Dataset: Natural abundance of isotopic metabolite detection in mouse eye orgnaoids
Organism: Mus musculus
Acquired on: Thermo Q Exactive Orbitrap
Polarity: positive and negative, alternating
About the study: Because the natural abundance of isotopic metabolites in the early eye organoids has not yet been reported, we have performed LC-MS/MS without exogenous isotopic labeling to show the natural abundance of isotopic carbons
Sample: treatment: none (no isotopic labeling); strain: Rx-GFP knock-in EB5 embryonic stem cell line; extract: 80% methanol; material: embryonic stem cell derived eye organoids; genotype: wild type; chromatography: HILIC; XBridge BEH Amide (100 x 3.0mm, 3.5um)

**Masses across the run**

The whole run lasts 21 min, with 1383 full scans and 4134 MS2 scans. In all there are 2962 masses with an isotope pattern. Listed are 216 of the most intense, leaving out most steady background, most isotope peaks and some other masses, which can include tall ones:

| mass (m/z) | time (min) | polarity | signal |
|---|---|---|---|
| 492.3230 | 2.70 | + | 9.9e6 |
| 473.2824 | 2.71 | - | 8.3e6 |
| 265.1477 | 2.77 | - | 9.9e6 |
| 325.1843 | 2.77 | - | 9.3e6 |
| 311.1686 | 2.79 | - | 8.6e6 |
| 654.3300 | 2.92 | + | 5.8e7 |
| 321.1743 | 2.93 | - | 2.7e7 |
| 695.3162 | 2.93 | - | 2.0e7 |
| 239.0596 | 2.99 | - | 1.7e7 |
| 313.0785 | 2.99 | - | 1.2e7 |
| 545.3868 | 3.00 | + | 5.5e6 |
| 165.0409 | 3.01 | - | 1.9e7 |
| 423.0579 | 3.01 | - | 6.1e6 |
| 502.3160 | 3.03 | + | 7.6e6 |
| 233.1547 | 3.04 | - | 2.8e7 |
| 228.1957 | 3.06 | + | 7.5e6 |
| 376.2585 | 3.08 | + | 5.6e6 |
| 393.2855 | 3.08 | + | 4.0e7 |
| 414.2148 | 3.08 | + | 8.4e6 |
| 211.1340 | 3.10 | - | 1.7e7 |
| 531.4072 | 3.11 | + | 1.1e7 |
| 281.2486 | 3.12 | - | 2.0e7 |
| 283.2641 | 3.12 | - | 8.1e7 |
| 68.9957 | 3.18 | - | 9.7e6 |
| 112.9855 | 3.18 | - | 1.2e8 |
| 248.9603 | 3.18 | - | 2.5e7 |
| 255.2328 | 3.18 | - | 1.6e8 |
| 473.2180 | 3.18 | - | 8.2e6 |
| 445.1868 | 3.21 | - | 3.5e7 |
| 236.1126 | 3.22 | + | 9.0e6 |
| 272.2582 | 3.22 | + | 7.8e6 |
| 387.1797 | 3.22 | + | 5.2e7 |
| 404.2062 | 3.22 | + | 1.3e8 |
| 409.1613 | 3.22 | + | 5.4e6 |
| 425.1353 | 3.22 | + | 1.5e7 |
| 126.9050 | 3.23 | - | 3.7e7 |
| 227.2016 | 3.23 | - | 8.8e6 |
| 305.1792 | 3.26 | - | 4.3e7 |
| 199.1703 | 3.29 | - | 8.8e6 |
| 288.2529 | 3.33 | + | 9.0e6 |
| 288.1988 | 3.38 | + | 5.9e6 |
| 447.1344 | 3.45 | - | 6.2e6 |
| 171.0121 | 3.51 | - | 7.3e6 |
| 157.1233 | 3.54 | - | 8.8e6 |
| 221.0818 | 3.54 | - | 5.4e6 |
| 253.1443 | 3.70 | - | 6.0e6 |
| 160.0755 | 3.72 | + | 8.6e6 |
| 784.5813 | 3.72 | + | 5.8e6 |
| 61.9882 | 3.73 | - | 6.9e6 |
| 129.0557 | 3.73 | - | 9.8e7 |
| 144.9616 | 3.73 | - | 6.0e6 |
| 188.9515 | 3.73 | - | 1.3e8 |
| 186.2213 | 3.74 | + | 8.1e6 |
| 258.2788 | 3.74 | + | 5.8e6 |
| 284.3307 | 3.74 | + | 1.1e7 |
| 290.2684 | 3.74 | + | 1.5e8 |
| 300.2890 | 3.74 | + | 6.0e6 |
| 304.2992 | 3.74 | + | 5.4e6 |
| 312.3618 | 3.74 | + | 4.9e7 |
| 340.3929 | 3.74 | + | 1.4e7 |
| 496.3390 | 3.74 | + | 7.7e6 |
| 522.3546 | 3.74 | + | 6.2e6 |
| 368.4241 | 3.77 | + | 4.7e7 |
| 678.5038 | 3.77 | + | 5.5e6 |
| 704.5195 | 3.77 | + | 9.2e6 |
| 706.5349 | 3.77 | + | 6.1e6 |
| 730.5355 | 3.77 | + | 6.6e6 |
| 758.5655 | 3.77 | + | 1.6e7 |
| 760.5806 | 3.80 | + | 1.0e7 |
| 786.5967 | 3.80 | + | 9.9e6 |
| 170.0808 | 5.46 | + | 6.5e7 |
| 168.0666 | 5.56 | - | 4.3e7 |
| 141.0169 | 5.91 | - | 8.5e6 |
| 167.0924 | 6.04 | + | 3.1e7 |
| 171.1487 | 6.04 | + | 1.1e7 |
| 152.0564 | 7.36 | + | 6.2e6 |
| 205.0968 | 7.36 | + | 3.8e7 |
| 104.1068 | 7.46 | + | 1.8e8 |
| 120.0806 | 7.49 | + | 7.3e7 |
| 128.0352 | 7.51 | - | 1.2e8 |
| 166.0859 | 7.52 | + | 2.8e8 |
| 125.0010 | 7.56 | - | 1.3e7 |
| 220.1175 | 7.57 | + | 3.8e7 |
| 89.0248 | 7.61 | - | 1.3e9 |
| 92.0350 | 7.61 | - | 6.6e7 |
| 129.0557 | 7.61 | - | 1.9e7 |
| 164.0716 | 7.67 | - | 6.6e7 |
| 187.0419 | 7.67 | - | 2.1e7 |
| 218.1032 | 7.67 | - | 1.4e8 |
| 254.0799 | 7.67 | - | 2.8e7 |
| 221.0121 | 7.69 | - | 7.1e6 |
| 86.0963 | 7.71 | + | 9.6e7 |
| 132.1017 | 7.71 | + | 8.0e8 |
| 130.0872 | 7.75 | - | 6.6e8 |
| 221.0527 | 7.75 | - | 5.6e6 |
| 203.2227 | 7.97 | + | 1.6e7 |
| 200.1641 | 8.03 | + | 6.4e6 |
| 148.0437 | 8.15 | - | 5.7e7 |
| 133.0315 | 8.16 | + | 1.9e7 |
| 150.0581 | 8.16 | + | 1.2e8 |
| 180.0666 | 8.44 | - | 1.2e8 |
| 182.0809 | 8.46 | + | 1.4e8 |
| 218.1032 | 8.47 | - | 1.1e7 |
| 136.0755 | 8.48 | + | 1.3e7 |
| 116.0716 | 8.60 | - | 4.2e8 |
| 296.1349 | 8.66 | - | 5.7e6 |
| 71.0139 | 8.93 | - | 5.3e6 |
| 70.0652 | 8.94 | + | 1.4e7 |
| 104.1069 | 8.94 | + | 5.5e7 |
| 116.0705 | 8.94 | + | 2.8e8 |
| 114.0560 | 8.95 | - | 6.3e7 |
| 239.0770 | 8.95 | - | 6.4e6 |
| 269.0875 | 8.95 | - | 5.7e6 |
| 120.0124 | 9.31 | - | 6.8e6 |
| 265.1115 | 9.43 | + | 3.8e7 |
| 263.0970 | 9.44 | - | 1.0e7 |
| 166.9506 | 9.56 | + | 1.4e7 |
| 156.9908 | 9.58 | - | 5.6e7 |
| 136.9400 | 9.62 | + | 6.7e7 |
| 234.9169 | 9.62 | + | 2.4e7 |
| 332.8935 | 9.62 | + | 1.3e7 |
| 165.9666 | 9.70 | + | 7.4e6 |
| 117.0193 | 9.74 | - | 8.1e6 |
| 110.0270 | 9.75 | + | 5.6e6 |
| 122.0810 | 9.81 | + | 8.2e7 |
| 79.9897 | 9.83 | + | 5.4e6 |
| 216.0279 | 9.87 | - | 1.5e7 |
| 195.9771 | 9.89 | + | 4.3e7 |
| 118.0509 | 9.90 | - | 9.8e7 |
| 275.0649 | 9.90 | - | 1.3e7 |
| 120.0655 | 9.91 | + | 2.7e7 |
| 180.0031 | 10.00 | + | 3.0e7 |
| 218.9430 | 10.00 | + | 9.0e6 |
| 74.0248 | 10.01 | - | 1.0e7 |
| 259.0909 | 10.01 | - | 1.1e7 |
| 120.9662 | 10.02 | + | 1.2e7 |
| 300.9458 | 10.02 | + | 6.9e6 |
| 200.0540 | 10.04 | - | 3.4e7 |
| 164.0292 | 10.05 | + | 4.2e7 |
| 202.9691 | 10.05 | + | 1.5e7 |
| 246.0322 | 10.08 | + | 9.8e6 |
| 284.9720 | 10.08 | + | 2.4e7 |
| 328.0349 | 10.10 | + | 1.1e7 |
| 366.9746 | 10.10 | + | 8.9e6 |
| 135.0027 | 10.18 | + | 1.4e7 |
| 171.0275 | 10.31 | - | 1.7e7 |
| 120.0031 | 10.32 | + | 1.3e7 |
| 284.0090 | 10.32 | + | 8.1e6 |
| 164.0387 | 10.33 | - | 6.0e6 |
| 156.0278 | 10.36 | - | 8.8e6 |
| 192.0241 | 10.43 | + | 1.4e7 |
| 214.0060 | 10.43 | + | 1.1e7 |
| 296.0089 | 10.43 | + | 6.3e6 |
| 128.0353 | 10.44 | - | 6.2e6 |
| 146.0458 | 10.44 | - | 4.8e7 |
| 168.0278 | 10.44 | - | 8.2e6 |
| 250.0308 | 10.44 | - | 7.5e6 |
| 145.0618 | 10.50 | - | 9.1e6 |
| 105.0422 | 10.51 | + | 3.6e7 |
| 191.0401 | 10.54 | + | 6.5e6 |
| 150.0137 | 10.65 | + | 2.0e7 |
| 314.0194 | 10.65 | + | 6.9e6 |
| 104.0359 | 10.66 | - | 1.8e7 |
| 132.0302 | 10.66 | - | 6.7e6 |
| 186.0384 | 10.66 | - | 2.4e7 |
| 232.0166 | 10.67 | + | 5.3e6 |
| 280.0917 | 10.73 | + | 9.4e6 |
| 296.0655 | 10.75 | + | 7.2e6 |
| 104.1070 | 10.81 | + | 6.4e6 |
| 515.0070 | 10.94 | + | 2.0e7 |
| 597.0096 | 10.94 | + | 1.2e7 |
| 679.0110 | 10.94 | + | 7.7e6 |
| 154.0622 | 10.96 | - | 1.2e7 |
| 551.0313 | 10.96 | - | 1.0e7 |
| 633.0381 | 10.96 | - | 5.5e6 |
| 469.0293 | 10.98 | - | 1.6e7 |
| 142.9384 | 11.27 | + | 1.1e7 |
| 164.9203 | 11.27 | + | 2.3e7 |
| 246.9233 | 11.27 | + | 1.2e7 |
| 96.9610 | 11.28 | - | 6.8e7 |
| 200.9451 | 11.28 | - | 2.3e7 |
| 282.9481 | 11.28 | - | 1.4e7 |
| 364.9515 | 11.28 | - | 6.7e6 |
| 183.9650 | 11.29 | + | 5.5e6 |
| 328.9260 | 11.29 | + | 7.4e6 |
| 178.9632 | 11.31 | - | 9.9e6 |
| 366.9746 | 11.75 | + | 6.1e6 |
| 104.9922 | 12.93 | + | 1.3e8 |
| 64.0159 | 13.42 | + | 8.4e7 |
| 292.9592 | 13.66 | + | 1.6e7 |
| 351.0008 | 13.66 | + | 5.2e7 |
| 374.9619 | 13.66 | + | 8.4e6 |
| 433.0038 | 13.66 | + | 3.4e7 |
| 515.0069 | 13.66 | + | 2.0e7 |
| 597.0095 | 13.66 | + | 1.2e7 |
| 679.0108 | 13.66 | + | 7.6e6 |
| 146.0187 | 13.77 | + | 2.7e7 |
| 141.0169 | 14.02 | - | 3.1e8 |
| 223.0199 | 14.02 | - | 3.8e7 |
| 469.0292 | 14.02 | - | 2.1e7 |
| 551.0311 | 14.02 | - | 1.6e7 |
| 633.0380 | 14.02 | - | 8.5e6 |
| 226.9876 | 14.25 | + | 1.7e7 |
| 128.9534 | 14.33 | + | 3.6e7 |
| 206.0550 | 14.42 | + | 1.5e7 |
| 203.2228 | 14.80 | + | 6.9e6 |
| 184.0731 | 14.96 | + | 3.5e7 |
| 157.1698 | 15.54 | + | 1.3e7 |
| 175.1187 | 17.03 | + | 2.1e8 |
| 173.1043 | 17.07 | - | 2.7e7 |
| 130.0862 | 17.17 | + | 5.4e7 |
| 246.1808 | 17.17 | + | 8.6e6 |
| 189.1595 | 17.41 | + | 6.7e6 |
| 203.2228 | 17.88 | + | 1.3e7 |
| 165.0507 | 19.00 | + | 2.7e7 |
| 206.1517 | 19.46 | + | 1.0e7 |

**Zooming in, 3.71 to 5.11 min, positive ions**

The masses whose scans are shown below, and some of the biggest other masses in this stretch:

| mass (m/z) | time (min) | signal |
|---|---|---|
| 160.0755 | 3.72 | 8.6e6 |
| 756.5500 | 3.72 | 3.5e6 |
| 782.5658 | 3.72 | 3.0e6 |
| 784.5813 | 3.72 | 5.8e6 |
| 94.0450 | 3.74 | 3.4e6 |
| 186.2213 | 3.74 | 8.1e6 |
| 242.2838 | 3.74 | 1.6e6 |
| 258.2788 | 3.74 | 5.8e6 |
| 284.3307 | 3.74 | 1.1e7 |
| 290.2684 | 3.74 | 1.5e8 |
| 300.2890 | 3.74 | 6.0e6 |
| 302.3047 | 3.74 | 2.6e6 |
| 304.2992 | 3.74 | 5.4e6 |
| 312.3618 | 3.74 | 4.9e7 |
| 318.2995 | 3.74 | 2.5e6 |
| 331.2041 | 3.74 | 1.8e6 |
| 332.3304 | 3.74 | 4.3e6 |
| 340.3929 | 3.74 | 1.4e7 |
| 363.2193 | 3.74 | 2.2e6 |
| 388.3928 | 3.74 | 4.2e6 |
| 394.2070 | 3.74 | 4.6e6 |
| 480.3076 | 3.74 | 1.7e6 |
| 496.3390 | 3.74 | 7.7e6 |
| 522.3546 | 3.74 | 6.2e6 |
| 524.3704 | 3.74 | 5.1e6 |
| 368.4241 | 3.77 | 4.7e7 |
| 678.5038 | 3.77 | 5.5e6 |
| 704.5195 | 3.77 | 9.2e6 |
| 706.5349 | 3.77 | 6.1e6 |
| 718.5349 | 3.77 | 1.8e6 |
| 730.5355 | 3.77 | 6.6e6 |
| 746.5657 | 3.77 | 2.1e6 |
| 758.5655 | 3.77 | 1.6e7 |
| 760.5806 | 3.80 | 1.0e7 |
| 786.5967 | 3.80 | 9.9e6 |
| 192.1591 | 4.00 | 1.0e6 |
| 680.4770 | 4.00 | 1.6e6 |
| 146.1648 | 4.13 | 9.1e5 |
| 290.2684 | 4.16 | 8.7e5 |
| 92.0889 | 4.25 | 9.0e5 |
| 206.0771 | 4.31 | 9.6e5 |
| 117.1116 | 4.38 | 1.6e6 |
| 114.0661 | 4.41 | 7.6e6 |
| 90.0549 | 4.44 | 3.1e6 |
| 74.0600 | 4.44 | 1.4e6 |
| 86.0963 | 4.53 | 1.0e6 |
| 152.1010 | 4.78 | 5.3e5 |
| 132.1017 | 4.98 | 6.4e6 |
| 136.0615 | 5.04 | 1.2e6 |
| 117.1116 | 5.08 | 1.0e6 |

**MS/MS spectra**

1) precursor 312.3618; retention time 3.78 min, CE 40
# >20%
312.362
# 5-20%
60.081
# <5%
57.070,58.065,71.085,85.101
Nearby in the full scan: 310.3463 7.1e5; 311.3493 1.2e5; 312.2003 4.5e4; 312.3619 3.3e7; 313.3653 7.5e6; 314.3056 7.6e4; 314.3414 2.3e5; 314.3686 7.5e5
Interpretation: Composition C21H46N+; not identified further. Class: Organonitrogen compounds.
Annotated peaks:
57.070 C4H9+
58.065 C3H8N+
60.081 C3H10N+
71.085 C5H11+
85.101 C6H13+
312.362 precursor

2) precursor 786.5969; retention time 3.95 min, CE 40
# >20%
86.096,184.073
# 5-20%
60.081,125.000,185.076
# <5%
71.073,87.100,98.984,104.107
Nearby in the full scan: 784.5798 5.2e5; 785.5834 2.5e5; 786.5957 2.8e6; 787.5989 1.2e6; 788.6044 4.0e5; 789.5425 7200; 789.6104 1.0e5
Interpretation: [M+H]+ of PC 36:2, C44H84NO8P (rule-based lipid annotation).
Annotated peaks:
60.081 C3H10N+
86.096 C5H12N+
125.000 C2H6O4P+
184.073 C5H15NO4P+

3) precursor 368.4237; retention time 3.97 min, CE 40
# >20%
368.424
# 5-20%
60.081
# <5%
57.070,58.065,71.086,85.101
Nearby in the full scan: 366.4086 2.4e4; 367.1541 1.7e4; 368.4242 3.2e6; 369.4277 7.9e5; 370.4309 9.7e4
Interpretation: C25H54N+; most likely C25H54N as [M]+. No structure assigned. Class: Organonitrogen compounds.
Structure candidates for C25H54N [M]+, most likely first:
docosyl(trimethyl)azanium, CCCCCCCCCCCCCCCCCCCCCC[N+](C)(C)C 0.52
not listed 0.48
Annotated peaks:
57.070 C4H9+
58.065 C3H8N+
60.081 C3H10N+
71.086 C5H11+
85.101 C6H13+
368.424 precursor

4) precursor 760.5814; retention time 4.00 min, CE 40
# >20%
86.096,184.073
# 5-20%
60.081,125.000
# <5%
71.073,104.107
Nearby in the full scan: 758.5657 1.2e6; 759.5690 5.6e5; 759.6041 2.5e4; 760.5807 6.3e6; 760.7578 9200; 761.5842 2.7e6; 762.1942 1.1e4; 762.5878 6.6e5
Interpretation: [M+H]+ of PC 34:1, C42H82NO8P (rule-based lipid annotation). Only the total of carbons and double bonds is known.
Annotated peaks:
60.081 C3H10N+
86.096 C5H12N+
125.000 C2H6O4P+
184.073 C5H15NO4P+

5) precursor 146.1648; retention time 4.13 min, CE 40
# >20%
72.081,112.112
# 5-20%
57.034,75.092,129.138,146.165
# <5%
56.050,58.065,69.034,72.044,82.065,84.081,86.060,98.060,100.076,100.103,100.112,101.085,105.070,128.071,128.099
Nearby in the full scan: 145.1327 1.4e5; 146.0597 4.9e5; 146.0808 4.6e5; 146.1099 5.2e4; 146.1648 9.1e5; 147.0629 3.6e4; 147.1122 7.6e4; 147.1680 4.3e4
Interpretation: C7H19N3, seen as [M+H]+. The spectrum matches spermidine, NCCCCNCCCN (MSI level 2). Compound class: Organonitrogen compounds.
Annotated peaks:
58.065 C3H8N+
72.081 C4H10N+ from *CCCCN
75.092 C3H11N2+
129.138 C7H17N2+
146.165 precursor

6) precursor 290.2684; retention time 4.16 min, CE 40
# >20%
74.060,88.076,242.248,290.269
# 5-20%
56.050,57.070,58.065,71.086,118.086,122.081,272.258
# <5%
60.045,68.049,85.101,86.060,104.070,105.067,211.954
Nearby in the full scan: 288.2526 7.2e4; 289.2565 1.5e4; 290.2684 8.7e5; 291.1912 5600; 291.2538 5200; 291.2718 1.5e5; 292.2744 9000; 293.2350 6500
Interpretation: Composition C16H36NO3+; not identified further. Class: Organonitrogen compounds.
Annotated peaks:
56.050 C3H6N+
57.070 C4H9+
58.065 C3H8N+
71.086 C5H11+
74.060 C3H8NO+
88.076 C4H10NO+
118.086 C5H12NO2+
122.081 C4H12NO3+
242.248 C15H32NO+
272.258 C16H34NO2+
290.269 precursor

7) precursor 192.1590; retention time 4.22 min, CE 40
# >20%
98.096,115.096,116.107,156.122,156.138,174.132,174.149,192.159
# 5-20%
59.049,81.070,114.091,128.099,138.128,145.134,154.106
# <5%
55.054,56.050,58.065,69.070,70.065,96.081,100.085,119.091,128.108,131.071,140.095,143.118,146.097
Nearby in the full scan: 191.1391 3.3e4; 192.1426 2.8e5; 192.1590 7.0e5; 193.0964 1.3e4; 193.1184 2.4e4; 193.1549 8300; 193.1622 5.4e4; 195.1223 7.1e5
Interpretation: [M+H]+ of C9H21NO3, probably Triisopropanolamine, CC(O)CN(CC(C)O)CC(C)O. Class: Organonitrogen compounds.
Structure candidates for C9H21NO3 [M+H]+, most likely first:
Triisopropanolamine, CC(O)CN(CC(C)O)CC(C)O 0.84
not listed 0.16
Annotated peaks:
55.054 C4H7+
59.049 C3H7O+
70.065 C4H8N+
81.070 C6H9+
98.096 C6H12N+
114.091 C6H12NO+
116.107 C6H14NO+
138.128 C9H16N+
156.138 C9H18NO+
174.149 C9H20NO2+
192.159 precursor

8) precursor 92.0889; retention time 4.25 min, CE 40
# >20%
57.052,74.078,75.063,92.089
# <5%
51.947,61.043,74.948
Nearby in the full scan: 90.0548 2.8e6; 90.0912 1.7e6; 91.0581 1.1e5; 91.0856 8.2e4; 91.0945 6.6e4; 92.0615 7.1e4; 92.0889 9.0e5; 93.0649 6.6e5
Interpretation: Mass differences fit NH3 to 75.063, H2O to 74.078, H2O + NH3 to 57.052.

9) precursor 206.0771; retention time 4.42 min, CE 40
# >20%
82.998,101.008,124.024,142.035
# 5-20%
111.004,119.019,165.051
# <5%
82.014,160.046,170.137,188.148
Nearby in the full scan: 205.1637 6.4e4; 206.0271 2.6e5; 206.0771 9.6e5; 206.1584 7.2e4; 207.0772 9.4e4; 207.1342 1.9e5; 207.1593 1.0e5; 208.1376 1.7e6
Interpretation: Probably not a sample metabolite as such: magnesium adduct ion, MgC8H12N3O2+.

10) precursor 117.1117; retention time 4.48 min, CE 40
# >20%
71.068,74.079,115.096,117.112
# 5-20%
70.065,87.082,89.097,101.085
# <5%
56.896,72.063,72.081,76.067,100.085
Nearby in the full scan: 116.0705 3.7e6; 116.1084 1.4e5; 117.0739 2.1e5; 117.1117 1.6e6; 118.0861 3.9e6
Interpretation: Small ions: 72.081 C4H10N+, 70.065 C4H8N+.

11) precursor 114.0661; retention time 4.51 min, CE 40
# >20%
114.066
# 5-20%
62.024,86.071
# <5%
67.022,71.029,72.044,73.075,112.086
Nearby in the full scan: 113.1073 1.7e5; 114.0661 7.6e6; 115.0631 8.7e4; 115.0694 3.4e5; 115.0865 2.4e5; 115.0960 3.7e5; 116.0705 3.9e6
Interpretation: C4H8N3O+; most likely C4H7N3O as [M+H]+. No structure assigned.
Annotated peaks:
72.044 C3H6NO+
86.071 C3H8N3+
114.066 precursor

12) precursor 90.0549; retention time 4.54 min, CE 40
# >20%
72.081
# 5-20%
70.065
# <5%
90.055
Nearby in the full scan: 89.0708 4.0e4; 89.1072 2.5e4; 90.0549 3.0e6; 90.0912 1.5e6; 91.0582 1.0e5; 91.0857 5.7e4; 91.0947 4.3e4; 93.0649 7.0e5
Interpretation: Composition C3H8NO2+; not identified further. Much of the strong signal is not assigned to this ion.

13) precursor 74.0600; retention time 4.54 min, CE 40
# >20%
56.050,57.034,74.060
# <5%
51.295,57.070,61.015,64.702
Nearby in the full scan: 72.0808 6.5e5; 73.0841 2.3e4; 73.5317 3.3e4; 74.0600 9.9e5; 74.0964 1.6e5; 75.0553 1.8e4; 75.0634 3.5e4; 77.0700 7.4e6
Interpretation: C3H8NO+; most likely C3H7NO as [M+H]+. No structure assigned.
Structure candidates for C3H7NO [M+H]+, most likely first:
Propanamide, CCC(N)=O 0.37
Aminoacetone, CC(=O)CN 0.20
not listed 0.43
Annotated peaks:
56.050 C3H6N+
57.034 C3H5O+
74.060 precursor

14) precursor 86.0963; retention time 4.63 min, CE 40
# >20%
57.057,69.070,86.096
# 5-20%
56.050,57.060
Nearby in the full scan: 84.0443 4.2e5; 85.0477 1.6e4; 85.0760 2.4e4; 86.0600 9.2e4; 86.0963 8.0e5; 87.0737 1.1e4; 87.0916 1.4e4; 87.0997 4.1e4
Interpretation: C5H12N+; most likely C5H11N as [M+H]+. No structure assigned.
Annotated peaks:
56.050 C3H6N+
69.070 C5H9+
86.096 precursor

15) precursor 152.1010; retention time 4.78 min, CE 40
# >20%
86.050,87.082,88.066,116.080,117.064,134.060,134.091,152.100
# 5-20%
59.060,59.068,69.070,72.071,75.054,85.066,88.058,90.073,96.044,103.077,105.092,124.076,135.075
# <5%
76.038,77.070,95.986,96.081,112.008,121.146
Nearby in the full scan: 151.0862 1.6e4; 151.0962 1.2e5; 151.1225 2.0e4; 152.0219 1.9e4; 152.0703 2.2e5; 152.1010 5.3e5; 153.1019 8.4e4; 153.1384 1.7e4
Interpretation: Mass differences fit NH3 to 135.075, H2O to 134.091, H2O + NH3 to 117.064, 2 H2O to 116.080. Small ions: 59.060 C2H7N2+.

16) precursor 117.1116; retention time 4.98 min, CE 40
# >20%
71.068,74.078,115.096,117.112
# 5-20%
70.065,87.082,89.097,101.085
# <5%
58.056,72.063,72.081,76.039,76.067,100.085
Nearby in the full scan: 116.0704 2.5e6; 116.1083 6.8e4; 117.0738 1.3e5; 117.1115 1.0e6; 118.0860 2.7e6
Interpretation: Small ions: 72.081 C4H10N+, 70.065 C4H8N+.

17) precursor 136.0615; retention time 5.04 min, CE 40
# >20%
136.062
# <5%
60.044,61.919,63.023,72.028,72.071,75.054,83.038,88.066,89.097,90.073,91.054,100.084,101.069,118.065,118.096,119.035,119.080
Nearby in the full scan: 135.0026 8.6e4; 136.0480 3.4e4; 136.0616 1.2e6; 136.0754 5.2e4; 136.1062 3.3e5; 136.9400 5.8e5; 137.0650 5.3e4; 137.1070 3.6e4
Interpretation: Best ion formula, uncertain: C5H6N5+.

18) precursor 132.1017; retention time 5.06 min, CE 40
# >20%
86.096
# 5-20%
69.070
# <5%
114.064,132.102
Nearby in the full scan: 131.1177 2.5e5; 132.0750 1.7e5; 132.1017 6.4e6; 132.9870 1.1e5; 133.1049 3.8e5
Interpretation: C6H14NO2+; most likely C6H13NO2 as [M+H]+. No structure assigned. Class: Carboxylic acids and derivatives.
Structure candidates for C6H13NO2 [M+H]+, most likely first:
Isoleucine, CCC(C)C(N)C(=O)O 0.22
Leucine, CC(C)CC(N)C(=O)O 0.12
Norleucine, CCCCC(N)C(=O)O 0.04
not listed 0.62
Annotated peaks:
69.070 C5H9+
86.096 C5H12N+
132.102 precursor

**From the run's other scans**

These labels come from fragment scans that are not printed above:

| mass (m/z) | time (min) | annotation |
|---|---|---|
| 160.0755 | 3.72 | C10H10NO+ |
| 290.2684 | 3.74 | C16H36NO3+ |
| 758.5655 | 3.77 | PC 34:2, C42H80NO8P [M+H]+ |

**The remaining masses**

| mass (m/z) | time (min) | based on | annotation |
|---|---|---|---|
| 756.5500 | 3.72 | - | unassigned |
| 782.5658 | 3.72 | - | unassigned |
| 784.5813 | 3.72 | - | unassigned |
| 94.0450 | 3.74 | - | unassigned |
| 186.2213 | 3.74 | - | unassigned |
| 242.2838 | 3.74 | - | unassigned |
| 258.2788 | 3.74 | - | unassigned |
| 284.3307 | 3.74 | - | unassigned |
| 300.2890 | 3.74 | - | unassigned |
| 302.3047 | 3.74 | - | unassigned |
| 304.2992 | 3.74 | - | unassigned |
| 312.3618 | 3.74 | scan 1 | C21H46N+ |
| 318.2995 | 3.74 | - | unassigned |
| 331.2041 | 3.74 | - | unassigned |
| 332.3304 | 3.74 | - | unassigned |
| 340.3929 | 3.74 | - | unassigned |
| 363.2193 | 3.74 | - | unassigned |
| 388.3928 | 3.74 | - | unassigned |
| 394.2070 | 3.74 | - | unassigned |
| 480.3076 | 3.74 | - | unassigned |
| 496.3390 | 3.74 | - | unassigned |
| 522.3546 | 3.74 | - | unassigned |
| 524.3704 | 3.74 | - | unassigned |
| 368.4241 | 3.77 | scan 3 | probably C25H54N [M]+ |
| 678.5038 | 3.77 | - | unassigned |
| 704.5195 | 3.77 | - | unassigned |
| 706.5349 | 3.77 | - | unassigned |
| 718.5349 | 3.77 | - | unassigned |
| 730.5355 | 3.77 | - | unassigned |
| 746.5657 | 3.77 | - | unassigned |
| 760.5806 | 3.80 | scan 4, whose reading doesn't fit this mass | unassigned |
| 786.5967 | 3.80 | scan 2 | PC 36:2, C44H84NO8P [M+H]+ |
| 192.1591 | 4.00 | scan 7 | likely Triisopropanolamine, C9H21NO3 [M+H]+, usually a lab contaminant |
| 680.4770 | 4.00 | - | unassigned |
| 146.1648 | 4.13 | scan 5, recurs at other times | putatively spermidine, C7H19N3 [M+H]+ (perhaps background, or a peak's tail) |
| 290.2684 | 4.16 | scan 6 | C16H36NO3+ |
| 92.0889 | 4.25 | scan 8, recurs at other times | unassigned (perhaps background, or a peak's tail) |
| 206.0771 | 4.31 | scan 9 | probably a magnesium adduct ion |
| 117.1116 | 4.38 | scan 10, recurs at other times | unassigned (perhaps background, or a peak's tail) |
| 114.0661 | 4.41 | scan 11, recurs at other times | probably C4H7N3O [M+H]+ (perhaps background, or a peak's tail) |
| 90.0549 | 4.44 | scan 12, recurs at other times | probably C3H8NO2+ (the spectrum may be mixed) (perhaps background, or a peak's tail) |
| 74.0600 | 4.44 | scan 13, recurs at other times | probably C3H7NO [M+H]+ (perhaps background, or a peak's tail) |
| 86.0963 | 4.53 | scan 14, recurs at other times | probably C5H11N [M+H]+ (perhaps background, or a peak's tail) |
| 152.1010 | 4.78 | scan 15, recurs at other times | unassigned (perhaps background, or a peak's tail) |
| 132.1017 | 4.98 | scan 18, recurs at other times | probably C6H13NO2 [M+H]+ (perhaps background, or a peak's tail) |
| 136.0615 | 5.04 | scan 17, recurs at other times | tentatively C5H6N5+ (perhaps background, or a peak's tail) |
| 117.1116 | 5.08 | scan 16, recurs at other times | unassigned (perhaps background, or a peak's tail) |